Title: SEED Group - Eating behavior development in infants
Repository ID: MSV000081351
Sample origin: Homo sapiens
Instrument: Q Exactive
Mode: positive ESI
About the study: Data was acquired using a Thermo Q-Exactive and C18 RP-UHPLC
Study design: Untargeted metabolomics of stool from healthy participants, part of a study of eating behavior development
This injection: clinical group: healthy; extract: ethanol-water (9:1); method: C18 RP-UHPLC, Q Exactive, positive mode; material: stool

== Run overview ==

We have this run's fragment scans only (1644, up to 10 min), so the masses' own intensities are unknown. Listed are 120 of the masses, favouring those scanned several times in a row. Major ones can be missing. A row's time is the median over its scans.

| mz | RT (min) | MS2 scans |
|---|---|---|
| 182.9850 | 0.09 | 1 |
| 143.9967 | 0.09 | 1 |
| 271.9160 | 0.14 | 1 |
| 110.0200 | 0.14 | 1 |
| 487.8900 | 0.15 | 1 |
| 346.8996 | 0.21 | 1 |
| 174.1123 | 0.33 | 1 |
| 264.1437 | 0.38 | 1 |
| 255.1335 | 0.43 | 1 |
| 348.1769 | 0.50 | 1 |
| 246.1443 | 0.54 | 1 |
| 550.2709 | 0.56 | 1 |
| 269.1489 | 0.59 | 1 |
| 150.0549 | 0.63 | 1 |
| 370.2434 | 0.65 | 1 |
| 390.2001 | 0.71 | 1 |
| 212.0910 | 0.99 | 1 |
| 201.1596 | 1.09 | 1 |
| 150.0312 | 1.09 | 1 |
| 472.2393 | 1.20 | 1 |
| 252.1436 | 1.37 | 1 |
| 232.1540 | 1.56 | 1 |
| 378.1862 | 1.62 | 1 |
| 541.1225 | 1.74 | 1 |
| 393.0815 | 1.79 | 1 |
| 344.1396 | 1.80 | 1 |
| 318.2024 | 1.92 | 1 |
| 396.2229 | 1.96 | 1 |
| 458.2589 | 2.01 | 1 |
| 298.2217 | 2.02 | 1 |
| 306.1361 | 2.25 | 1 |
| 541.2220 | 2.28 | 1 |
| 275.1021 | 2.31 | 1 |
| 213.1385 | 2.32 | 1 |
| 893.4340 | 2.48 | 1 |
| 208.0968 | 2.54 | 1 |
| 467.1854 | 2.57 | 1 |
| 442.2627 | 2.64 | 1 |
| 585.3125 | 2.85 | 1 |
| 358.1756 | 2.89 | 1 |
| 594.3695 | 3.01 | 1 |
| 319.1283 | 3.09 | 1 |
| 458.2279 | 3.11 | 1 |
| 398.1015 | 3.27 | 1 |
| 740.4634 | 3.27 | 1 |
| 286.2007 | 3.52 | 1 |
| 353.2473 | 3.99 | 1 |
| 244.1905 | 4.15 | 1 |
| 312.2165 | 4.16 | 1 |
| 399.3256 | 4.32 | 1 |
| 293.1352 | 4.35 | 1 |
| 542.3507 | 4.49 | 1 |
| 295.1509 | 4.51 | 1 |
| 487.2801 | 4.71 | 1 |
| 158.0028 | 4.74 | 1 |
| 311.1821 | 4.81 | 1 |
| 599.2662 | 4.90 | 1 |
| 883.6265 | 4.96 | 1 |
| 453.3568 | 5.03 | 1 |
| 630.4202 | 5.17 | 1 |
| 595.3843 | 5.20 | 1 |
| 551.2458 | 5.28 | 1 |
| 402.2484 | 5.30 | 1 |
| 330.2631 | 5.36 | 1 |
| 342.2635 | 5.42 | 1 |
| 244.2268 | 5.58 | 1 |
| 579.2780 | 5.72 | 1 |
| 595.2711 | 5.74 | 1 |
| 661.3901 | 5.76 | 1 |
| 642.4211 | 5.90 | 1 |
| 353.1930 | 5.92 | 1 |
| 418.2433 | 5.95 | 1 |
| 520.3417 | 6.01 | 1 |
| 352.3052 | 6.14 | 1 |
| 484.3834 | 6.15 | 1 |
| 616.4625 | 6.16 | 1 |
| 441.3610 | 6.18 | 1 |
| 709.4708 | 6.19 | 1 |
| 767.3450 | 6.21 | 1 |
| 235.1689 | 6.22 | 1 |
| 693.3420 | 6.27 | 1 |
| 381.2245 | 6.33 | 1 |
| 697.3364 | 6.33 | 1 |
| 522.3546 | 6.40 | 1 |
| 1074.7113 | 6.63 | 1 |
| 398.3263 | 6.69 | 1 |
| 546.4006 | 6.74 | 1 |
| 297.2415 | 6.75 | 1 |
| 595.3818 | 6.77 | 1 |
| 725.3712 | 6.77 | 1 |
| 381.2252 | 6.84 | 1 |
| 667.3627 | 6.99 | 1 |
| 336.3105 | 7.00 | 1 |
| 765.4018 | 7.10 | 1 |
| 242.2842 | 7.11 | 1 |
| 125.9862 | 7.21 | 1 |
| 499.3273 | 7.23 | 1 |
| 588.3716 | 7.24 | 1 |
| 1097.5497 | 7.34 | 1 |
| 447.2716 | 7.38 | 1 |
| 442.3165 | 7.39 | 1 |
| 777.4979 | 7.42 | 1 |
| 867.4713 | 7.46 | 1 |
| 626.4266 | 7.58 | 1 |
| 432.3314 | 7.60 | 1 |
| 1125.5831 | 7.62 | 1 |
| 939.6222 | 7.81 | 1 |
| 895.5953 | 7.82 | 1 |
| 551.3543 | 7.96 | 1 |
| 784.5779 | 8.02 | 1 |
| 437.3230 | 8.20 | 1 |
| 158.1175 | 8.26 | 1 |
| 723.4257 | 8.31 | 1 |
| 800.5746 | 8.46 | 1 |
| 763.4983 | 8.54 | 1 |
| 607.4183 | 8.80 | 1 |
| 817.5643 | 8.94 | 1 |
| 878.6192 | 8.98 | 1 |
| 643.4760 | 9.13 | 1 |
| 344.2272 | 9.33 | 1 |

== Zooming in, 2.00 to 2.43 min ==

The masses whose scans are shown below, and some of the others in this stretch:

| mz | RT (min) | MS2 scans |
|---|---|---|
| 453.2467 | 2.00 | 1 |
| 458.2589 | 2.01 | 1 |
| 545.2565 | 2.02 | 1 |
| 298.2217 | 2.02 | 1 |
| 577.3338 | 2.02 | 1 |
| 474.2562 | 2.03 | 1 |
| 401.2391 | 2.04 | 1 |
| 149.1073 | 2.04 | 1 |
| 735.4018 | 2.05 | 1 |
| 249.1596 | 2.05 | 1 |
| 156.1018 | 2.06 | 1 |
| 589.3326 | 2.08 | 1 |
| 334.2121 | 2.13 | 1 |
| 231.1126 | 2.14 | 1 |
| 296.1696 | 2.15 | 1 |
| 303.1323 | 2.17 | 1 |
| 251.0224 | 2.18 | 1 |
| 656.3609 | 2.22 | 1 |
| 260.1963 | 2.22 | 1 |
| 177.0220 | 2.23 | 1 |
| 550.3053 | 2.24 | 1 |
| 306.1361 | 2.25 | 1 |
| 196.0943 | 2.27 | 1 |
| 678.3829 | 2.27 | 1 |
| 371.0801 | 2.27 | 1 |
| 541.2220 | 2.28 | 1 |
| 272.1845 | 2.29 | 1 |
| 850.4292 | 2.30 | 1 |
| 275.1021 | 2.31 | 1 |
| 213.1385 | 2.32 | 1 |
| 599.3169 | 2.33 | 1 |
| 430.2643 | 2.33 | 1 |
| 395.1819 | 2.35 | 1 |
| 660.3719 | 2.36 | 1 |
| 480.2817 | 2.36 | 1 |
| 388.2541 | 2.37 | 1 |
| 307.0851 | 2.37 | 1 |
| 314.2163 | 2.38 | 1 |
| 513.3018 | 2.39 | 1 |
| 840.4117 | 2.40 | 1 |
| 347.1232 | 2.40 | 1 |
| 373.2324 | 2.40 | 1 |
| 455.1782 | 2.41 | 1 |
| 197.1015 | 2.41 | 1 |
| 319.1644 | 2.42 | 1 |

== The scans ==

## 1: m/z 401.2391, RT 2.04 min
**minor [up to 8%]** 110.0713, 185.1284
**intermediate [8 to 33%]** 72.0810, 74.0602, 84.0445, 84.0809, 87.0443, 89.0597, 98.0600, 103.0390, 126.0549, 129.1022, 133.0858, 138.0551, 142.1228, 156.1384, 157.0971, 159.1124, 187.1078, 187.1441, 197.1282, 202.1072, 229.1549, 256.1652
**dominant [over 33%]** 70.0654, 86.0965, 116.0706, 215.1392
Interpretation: Likely formula C18H32N4O6 ([M+H]+, ion C18H33N4O6+). Likely class: Polypeptides.
Peak formulas, by exact mass:
  256.1652 C12H22N3O3+
  229.1549 C11H21N2O3+
  215.1392 C10H19N2O3+
  202.1072 C9H16NO4+
  197.1282 C10H17N2O2+
  187.1441 C9H19N2O2+
  187.1078 C8H15N2O3+
  185.1284 C9H17N2O2+
  159.1124 C7H15N2O2+
  157.0971 C7H13N2O2+
  156.1384 C9H18NO+
  142.1228 C8H16NO+
  138.0551 C7H8NO2+
  129.1022 C6H13N2O+
  126.0549 C6H8NO2+
  116.0706 C5H10NO2+
  110.0713 C5H8N3+
  103.0390 C4H7O3+
  98.0600 C5H8NO+
  89.0597 C4H9O2+
  87.0443 C4H7O2+
  86.0965 C5H12N+
  84.0809 C5H10N+
  84.0445 C4H6NO+
  74.0602 C3H8NO+
  72.0810 C4H10N+
  70.0654 C4H8N+

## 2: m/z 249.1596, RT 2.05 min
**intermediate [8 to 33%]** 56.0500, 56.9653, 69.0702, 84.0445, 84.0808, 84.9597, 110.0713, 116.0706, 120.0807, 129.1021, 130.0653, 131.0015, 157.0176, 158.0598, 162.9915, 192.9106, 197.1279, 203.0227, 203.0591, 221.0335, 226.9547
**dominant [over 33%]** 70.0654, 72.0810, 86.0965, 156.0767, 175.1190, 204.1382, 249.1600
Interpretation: Ion formula probably C14H21N2O2+.
Peak formulas, by exact mass:
  249.1600 precursor
  204.1382 C13H18NO+ (CH3NO lost)
  197.1279 C10H17N2O2+ (C4H4 lost)
  130.0653 C9H8N+
  129.1021 C6H13N2O+
  120.0807 C8H10N+
  116.0706 C5H10NO2+
  86.0965 C5H12N+
  84.0808 C5H10N+
  84.0445 C4H6NO+
  72.0810 C4H10N+
  70.0654 C4H8N+
  69.0702 C5H9+
  56.0500 C3H6N+

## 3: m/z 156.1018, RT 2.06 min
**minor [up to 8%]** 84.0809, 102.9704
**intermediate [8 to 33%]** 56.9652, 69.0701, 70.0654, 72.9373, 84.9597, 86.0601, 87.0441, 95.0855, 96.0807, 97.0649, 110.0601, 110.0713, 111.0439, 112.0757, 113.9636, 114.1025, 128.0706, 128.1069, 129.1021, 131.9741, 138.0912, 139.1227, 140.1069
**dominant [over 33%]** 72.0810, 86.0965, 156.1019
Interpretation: Composition C8H14NO2+; not identified further.
Peak formulas, by exact mass:
  156.1019 precursor
  138.0912 C8H12NO+ (H2O lost)
  128.1069 C7H14NO+ (CO lost)
  128.0706 C6H10NO2+ (C2H4 lost)
  112.0757 C6H10NO+ (C2H4O lost)
  111.0439 C6H7O2+ (C2H7N lost)
  110.0601 C6H8NO+ (C2H6O lost)
  97.0649 C6H9O+ (C2H5NO lost)
  96.0807 C6H10N+ (C2H4O2 lost)
  95.0855 C7H11+ (CH3NO2 lost)
  87.0441 C4H7O2+ (C4H7N lost)
  86.0965 C5H12N+ (C3H2O2 lost)
  86.0601 C4H8NO+ (C4H6O lost)
  84.0809 C5H10N+ (C3H4O2 lost)
  72.0810 C4H10N+ (C4H4O2 lost)
  70.0654 C4H8N+ (C4H6O2 lost)
  69.0701 C5H9+ (C3H5NO2 lost)

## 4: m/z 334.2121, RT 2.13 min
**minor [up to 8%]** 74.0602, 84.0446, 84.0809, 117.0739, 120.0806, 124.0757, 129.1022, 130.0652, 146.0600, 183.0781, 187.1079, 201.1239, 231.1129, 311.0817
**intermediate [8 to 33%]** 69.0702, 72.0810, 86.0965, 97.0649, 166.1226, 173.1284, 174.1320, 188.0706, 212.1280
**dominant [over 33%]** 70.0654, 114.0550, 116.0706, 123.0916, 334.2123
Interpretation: Candidate ion formulas, none certain: C18H28N3O3+ 0.74. If right, neutral C18H27N3O3, [M+H]+. Assuming C18H28N3O3+: fragment formulas: 231.1129 C13H15N2O2+, 212.1280 C11H18NO3+, 188.0706 C11H10NO2+, 187.1079 C8H15N2O3+, 173.1284 C8H17N2O2+, 166.1226 C10H16NO+, 129.1022 C6H13N2O+, 124.0757 C7H10NO+, 123.0916 C7H11N2+, 120.0806 C8H10N+, 116.0706 C5H10NO2+, 114.0550 C5H8NO2+, 97.0649 C6H9O+, 86.0965 C5H12N+, 84.0809 C5H10N+, 84.0446 C4H6NO+, 72.0810 C4H10N+, 70.0654 C4H8N+, 69.0702 C5H9+. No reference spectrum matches.

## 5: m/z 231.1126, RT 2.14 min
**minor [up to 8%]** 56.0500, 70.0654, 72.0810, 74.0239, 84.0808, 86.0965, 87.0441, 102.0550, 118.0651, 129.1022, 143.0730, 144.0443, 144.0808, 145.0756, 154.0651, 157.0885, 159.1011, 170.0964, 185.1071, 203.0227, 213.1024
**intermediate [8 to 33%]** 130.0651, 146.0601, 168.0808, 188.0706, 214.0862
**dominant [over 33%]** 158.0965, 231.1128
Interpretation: Putatively Tetrahydroharman-3-carboxylic acid (C13H14N2O2, [M+H]+): CC1NC(C(=O)O)Cc2c1[nH]c1ccccc21.
Peak formulas, by exact mass:
  231.1128 precursor
  214.0862 C13H12NO2+ (NH3 lost)
  188.0706 C11H10NO2+ (C2H5N lost)
  185.1071 C12H13N2+ (CH2O2 lost)
  170.0964 C12H12N+ (CH3NO2 lost)
  168.0808 C12H10N+ (CH5NO2 lost)
  158.0965 C11H12N+ (C2H3NO2 lost)
  154.0651 C11H8N+ (C2H7NO2 lost)
  146.0601 C9H8NO+ (C4H7NO lost)
  144.0808 C10H10N+ (C3H5NO2 lost)
  130.0651 C9H8N+ indolylmethyl (quinolinium)
  118.0651 C8H8N+
  102.0550 C4H8NO2+
  74.0239 C2H4NO2+
  56.0500 C3H6N+

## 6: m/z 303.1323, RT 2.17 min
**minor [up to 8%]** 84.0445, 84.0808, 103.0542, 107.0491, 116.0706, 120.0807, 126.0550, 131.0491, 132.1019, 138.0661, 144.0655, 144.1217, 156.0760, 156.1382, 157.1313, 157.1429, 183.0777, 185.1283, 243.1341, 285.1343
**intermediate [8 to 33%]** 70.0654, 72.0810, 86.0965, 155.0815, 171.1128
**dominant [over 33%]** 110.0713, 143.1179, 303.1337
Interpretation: Small ions: 171.1128 C8H15N2O2+, 156.1382 C9H18NO+, 156.0760 C6H10N3O2+, 155.0815 C7H11N2O2+, 144.0655 C6H10NO3+, 143.1179 C7H15N2O+, 138.0661 C6H8N3O+, 132.1019 C6H14NO2+, 120.0807 C8H10N+, 110.0713 C5H8N3+, 107.0491 C7H7O+, 103.0542 C8H7+, 86.0965 C5H12N+, 84.0808 C5H10N+, 84.0445 C4H6NO+, 72.0810 C4H10N+, 70.0654 C4H8N+. No confident formula. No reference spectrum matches.

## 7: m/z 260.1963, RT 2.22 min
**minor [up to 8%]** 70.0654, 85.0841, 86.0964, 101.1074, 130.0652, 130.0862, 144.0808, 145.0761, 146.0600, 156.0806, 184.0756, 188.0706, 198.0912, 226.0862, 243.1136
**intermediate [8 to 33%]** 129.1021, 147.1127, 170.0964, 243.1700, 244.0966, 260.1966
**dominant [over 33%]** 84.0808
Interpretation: Formula C12H25N3O3, ion [M+H]+. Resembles H-Lys-Leu-OH (CC(C)CC(NC(=O)C(N)CCCCN)C(=O)O) but not peak for peak; possibly an isomer. Could also be Lysyl-Isoleucine (CCC(C)C(NC(=O)C(N)CCCCN)C(=O)O).
Peak formulas, by exact mass:
  260.1966 precursor
  243.1700 C12H23N2O3+ (NH3 lost)
  147.1127 C6H15N2O2+
  130.0862 C6H12NO2+
  129.1021 C6H13N2O+
  101.1074 C5H13N2+
  86.0964 C5H12N+
  84.0808 C5H10N+

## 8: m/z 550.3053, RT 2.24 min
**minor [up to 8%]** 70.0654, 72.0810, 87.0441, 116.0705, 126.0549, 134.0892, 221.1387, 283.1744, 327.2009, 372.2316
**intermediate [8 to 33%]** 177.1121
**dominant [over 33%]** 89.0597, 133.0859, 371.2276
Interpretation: Likely formula C22H44O14 ([M+NH4]+, ion C22H48NO14+).
Peak formulas, by exact mass:
  371.2276 C16H35O9+
  177.1121 C8H17O4+
  89.0597 C4H9O2+
Possible structures for C22H44O14 [M+NH4]+ (probability):
  OCCOCCOCCOCCOCCOCCOCCOCCOC1OC(CO)C(O)C(O)C1O (in silico): 0.20
  other: 0.80

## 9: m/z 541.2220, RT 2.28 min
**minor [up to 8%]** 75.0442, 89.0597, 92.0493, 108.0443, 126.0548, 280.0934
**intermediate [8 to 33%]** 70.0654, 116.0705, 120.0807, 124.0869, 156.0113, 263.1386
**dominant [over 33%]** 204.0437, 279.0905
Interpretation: Small ions: 124.0869 C6H10N3+, 120.0807 C8H10N+, 116.0705 C5H10NO2+, 108.0443 C6H6NO+, 70.0654 C4H8N+. Candidate ion formulas, none certain: C26H33N6O5S+ 0.08. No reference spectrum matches.

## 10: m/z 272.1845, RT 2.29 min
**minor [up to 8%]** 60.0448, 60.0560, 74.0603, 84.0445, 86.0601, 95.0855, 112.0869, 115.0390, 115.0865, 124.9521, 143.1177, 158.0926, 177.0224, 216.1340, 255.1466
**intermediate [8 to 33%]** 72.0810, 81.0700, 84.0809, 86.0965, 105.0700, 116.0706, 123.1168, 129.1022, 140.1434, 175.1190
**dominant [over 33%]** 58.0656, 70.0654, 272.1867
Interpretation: Likely formula C14H25NO4 ([M+H]+, ion C14H26NO4+).
Peak formulas, by exact mass:
  272.1867 precursor
  140.1434 C9H18N+
  123.1168 C9H15+
  116.0706 C5H10NO2+
  115.0390 C5H7O3+
  105.0700 C8H9+
  86.0965 C5H12N+
  84.0809 C5H10N+
  81.0700 C6H9+
  74.0603 C3H8NO+
  72.0810 C4H10N+
  70.0654 C4H8N+
  58.0656 C3H8N+
Possible structures for C14H25NO4 [M+H]+ (probability):
  CC1(C)CC(OC(=O)CCCC(=O)O)CC(C)(C)N1: 0.38
  COC(=O)CCC(=O)OC1CC(C)(C)NC(C)(C)C1: 0.12
  CC(CC(=O)OC1CC(C)(C)NC(C)(C)C1)C(=O)O: 0.05
  other: 0.45

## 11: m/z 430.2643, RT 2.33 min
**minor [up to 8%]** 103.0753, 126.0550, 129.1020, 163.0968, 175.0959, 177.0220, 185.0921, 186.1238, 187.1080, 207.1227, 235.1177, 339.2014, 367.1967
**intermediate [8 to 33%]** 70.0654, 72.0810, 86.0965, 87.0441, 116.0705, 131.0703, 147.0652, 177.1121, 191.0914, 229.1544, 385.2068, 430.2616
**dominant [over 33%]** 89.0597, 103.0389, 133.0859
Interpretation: Composition C18H40NO10+; not identified further.
Peak formulas, by exact mass:
  430.2616 precursor
  385.2068 C16H33O10+ (C2H7N lost)
  367.1967 C16H31O9+
  339.2014 C15H31O8+ (C3H9NO2 lost)
  235.1177 C10H19O6+
  207.1227 C9H19O5+
  191.0914 C8H15O5+
  177.1121 C8H17O4+
  175.0959 C8H15O4+
  163.0968 C7H15O4+
  147.0652 C6H11O4+
  131.0703 C6H11O3+
  103.0753 C5H11O2+
  103.0389 C4H7O3+
  89.0597 C4H9O2+
  87.0441 C4H7O2+

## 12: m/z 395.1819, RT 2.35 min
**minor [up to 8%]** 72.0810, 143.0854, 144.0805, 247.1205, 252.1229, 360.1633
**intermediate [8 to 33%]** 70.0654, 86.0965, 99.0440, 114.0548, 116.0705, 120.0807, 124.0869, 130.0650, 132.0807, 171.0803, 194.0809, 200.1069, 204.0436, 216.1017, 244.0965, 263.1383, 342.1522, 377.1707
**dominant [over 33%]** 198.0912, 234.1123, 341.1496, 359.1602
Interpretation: Composition C19H27N2O7+; not identified further.
Peak formulas, by exact mass:
  377.1707 C19H25N2O6+ (H2O lost)
  359.1602 C19H23N2O5+ (2 H2O lost)
  341.1496 C19H21N2O4+ (3 H2O lost)
  263.1383 C14H19N2O3+
  252.1229 C13H18NO4+
  244.0965 C14H14NO3+
  234.1123 C13H16NO3+
  216.1017 C13H14NO2+
  200.1069 C13H14NO+
  198.0912 C13H12NO+
  194.0809 C10H12NO3+
  171.0803 C12H11O+
  144.0805 C10H10N+
  143.0854 C11H11+
  132.0807 C9H10N+
  130.0650 C9H8N+
  120.0807 C8H10N+
  116.0705 C5H10NO2+
  114.0548 C5H8NO2+
  99.0440 C5H7O2+
  86.0965 C5H12N+
  72.0810 C4H10N+
  70.0654 C4H8N+

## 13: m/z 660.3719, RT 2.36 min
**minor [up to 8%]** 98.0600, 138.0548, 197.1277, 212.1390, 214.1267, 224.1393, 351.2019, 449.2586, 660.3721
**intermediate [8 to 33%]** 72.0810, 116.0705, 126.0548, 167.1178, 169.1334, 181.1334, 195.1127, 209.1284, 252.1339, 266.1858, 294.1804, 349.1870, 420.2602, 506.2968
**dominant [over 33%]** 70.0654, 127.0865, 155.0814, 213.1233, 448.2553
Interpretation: Likely formula C32H49N7O8 ([M+H]+, ion C32H50N7O8+).
Peak formulas, by exact mass:
  660.3721 precursor
  506.2968 C25H40N5O6+
  448.2553 C22H34N5O5+
  294.1804 C15H24N3O3+
  266.1858 C14H24N3O2+
  252.1339 C12H18N3O3+
  224.1393 C11H18N3O2+
  213.1233 C10H17N2O3+
  212.1390 C10H18N3O2+
  209.1284 C11H17N2O2+
  195.1127 C10H15N2O2+
  181.1334 C10H17N2O+
  169.1334 C9H17N2O+
  167.1178 C9H15N2O+
  155.0814 C7H11N2O2+
  127.0865 C6H11N2O+
  126.0548 C6H8NO2+
  116.0705 C5H10NO2+
  98.0600 C5H8NO+
  72.0810 C4H10N+
  70.0654 C4H8N+
Possible structures for C32H49N7O8 [M+H]+ (probability):
  CC(C)C(NC(=O)C1CCCN1C(=O)C1CCCN1C(=O)C1CCCN1C(=O)CN)C(=O)N1CCCC1C(=O)N1CCCC1C(=O)O (in silico): 0.17
  other: 0.83

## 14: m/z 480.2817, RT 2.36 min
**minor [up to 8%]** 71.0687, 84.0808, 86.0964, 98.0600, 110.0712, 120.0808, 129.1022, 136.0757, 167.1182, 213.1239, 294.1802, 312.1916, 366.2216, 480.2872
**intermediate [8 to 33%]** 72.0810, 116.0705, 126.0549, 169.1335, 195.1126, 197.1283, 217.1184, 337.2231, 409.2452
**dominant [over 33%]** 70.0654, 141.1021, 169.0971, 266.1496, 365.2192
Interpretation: Likely formula C23H37N5O6 ([M+H]+, ion C23H38N5O6+).
Peak formulas, by exact mass:
  480.2872 precursor
  409.2452 C20H33N4O5+ (C3H5NO lost)
  365.2192 C18H29N4O4+
  337.2231 C17H29N4O3+
  312.1916 C15H26N3O4+
  294.1802 C15H24N3O3+
  266.1496 C13H20N3O3+
  217.1184 C9H17N2O4+
  197.1283 C10H17N2O2+
  195.1126 C10H15N2O2+
  169.1335 C9H17N2O+
  169.0971 C8H13N2O2+
  141.1021 C7H13N2O+
  126.0549 C6H8NO2+
  120.0808 C8H10N+
  116.0705 C5H10NO2+
  110.0712 C5H8N3+
  98.0600 C5H8NO+
  86.0964 C5H12N+
  72.0810 C4H10N+
  70.0654 C4H8N+
Possible structures for C23H37N5O6 [M+H]+ (probability):
  CC(N)C(=O)N1CCCC1C(=O)N1CCCC1C(=O)NC(C(=O)N1CCCC1C(=O)O)C(C)C (in silico): 0.15
  CC(N)C(=O)N1CCCC1C(=O)NC(C(=O)N1CCCC1C(=O)N1CCCC1C(=O)O)C(C)C: 0.09
  other: 0.76

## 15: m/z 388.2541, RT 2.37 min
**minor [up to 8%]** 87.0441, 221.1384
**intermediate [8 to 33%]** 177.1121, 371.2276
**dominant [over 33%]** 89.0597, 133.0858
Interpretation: Octaethylene glycol, OCCOCCOCCOCCOCCOCCOCCOCCO; C16H34O9, [M+NH4]+. No standard was run.
Peak formulas, by exact mass:
  371.2276 C16H35O9+ (NH3 lost)
  177.1121 C8H17O4+
  89.0597 C4H9O2+
Possible structures for C16H34O9 [M+NH4]+ (probability):
  Octaethylene glycol, OCCOCCOCCOCCOCCOCCOCCOCCO: 0.90
  other: 0.10

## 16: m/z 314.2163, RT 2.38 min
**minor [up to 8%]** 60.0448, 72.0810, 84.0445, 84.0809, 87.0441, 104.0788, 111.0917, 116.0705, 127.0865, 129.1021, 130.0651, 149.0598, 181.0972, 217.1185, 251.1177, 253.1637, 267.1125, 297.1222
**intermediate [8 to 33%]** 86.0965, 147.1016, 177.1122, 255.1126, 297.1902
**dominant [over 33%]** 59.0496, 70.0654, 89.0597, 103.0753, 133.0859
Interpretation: Composition C13H32NO7+; not identified further. Likely class: Organooxygen compounds.
Peak formulas, by exact mass:
  297.1902 C13H29O7+ (NH3 lost)
  147.1016 C7H15O3+
  103.0753 C5H11O2+
  89.0597 C4H9O2+
  59.0496 C3H7O+

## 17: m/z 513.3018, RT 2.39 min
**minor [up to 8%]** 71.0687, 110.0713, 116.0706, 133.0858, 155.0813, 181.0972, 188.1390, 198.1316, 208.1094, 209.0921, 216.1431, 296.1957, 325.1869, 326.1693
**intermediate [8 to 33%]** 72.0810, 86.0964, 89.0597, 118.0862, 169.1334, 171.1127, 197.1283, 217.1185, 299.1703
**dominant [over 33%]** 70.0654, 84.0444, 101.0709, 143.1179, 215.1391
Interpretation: Likely formula C23H40N6O7 ([M+H]+, ion C23H41N6O7+).
Peak formulas, by exact mass:
  325.1869 C15H25N4O4+
  299.1703 C13H23N4O4+
  217.1185 C9H17N2O4+
  215.1391 C10H19N2O3+
  209.0921 C10H13N2O3+
  197.1283 C10H17N2O2+
  188.1390 C8H18N3O2+
  181.0972 C9H13N2O2+
  171.1127 C8H15N2O2+
  169.1334 C9H17N2O+
  143.1179 C7H15N2O+
  118.0862 C5H12NO2+
  116.0706 C5H10NO2+
  101.0709 C4H9N2O+
  89.0597 C4H9O2+
  86.0964 C5H12N+
  84.0444 C4H6NO+
  72.0810 C4H10N+
  70.0654 C4H8N+

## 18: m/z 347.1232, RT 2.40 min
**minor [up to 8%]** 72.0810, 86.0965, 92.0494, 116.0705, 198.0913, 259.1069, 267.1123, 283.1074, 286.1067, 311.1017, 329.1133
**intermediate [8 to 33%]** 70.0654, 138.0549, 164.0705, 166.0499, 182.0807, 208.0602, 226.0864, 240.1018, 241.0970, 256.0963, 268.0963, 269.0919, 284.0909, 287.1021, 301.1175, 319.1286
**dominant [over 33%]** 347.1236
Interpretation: Likely formula C17H18N2O6 ([M+H]+, ion C17H19N2O6+).
Peak formulas, by exact mass:
  347.1236 precursor
  329.1133 C17H17N2O5+ (H2O lost)
  319.1286 C16H19N2O5+ (CO lost)
  311.1017 C17H15N2O4+ (2 H2O lost)
  301.1175 C16H17N2O4+ (CH2O2 lost)
  287.1021 C15H15N2O4+ (C2H4O2 lost)
  286.1067 C16H16NO4+ (CH3NO2 lost)
  284.0909 C16H14NO4+ (CH5NO2 lost)
  283.1074 C16H15N2O3+ (CH2O2 + H2O lost)
  269.0919 C15H13N2O3+ (C2H6O3 lost)
  268.0963 C16H14NO3+ (CH5NO3 lost)
  267.1123 C16H15N2O2+ (CH4O4 lost)
  259.1069 C14H15N2O3+ (C3H4O3 lost)
  256.0963 C15H14NO3+ (C2H5NO3 lost)
  241.0970 C14H13N2O2+
  240.1018 C15H14NO2+
  226.0864 C14H12NO2+
  208.0602 C10H10NO4+
  198.0913 C13H12NO+
  182.0807 C9H12NO3+
  166.0499 C8H8NO3+
  164.0705 C9H10NO2+
  138.0549 C7H8NO2+
  116.0705 C5H10NO2+
  92.0494 C6H6N+
  86.0965 C5H12N+
  72.0810 C4H10N+
  70.0654 C4H8N+

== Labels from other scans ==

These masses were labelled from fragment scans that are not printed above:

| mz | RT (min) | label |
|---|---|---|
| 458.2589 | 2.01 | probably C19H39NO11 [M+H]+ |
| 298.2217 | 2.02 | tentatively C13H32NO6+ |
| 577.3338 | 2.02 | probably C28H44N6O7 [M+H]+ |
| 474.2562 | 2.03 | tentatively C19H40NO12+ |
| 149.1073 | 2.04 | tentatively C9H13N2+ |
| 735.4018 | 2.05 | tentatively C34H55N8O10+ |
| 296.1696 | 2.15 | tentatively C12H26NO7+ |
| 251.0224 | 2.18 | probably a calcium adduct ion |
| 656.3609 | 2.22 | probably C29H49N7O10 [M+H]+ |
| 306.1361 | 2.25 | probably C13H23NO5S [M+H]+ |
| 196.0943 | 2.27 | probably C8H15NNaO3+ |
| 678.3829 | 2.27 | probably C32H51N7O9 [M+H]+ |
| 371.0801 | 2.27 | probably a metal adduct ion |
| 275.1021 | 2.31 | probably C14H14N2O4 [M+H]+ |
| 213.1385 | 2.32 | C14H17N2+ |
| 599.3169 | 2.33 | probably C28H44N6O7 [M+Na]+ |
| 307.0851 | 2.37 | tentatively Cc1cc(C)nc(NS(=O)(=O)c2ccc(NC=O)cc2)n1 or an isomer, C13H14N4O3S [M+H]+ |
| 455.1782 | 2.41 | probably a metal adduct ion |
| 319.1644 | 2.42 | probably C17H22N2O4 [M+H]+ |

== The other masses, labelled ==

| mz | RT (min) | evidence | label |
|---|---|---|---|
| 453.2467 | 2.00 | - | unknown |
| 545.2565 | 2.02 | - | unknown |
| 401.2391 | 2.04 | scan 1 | probably C18H32N4O6 [M+H]+ |
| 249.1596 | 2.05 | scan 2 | tentatively C14H21N2O2+ |
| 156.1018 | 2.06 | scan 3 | C8H14NO2+ |
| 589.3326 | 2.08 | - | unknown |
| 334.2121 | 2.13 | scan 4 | unknown |
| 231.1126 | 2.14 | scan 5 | putatively Tetrahydroharman-3-carboxylic acid, C13H14N2O2 [M+H]+ |
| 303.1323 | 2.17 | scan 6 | unknown |
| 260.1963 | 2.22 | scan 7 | tentatively H-Lys-Leu-OH or an isomer, C12H25N3O3 [M+H]+ |
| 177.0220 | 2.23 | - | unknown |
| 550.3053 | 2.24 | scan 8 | probably C22H44O14 [M+NH4]+ |
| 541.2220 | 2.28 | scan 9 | unknown |
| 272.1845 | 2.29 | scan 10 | probably C14H25NO4 [M+H]+ |
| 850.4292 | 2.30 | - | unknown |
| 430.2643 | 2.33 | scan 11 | C18H40NO10+ |
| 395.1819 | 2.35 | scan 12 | C19H27N2O7+ |
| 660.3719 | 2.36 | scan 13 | probably C32H49N7O8 [M+H]+ |
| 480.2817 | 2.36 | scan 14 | probably C23H37N5O6 [M+H]+ |
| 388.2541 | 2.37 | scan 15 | Octaethylene glycol, C16H34O9 [M+NH4]+, usually a lab contaminant |
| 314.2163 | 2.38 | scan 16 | C13H32NO7+ |
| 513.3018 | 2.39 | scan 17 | probably C23H40N6O7 [M+H]+ |
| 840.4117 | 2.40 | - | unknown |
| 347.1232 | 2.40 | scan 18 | probably C17H18N2O6 [M+H]+ |
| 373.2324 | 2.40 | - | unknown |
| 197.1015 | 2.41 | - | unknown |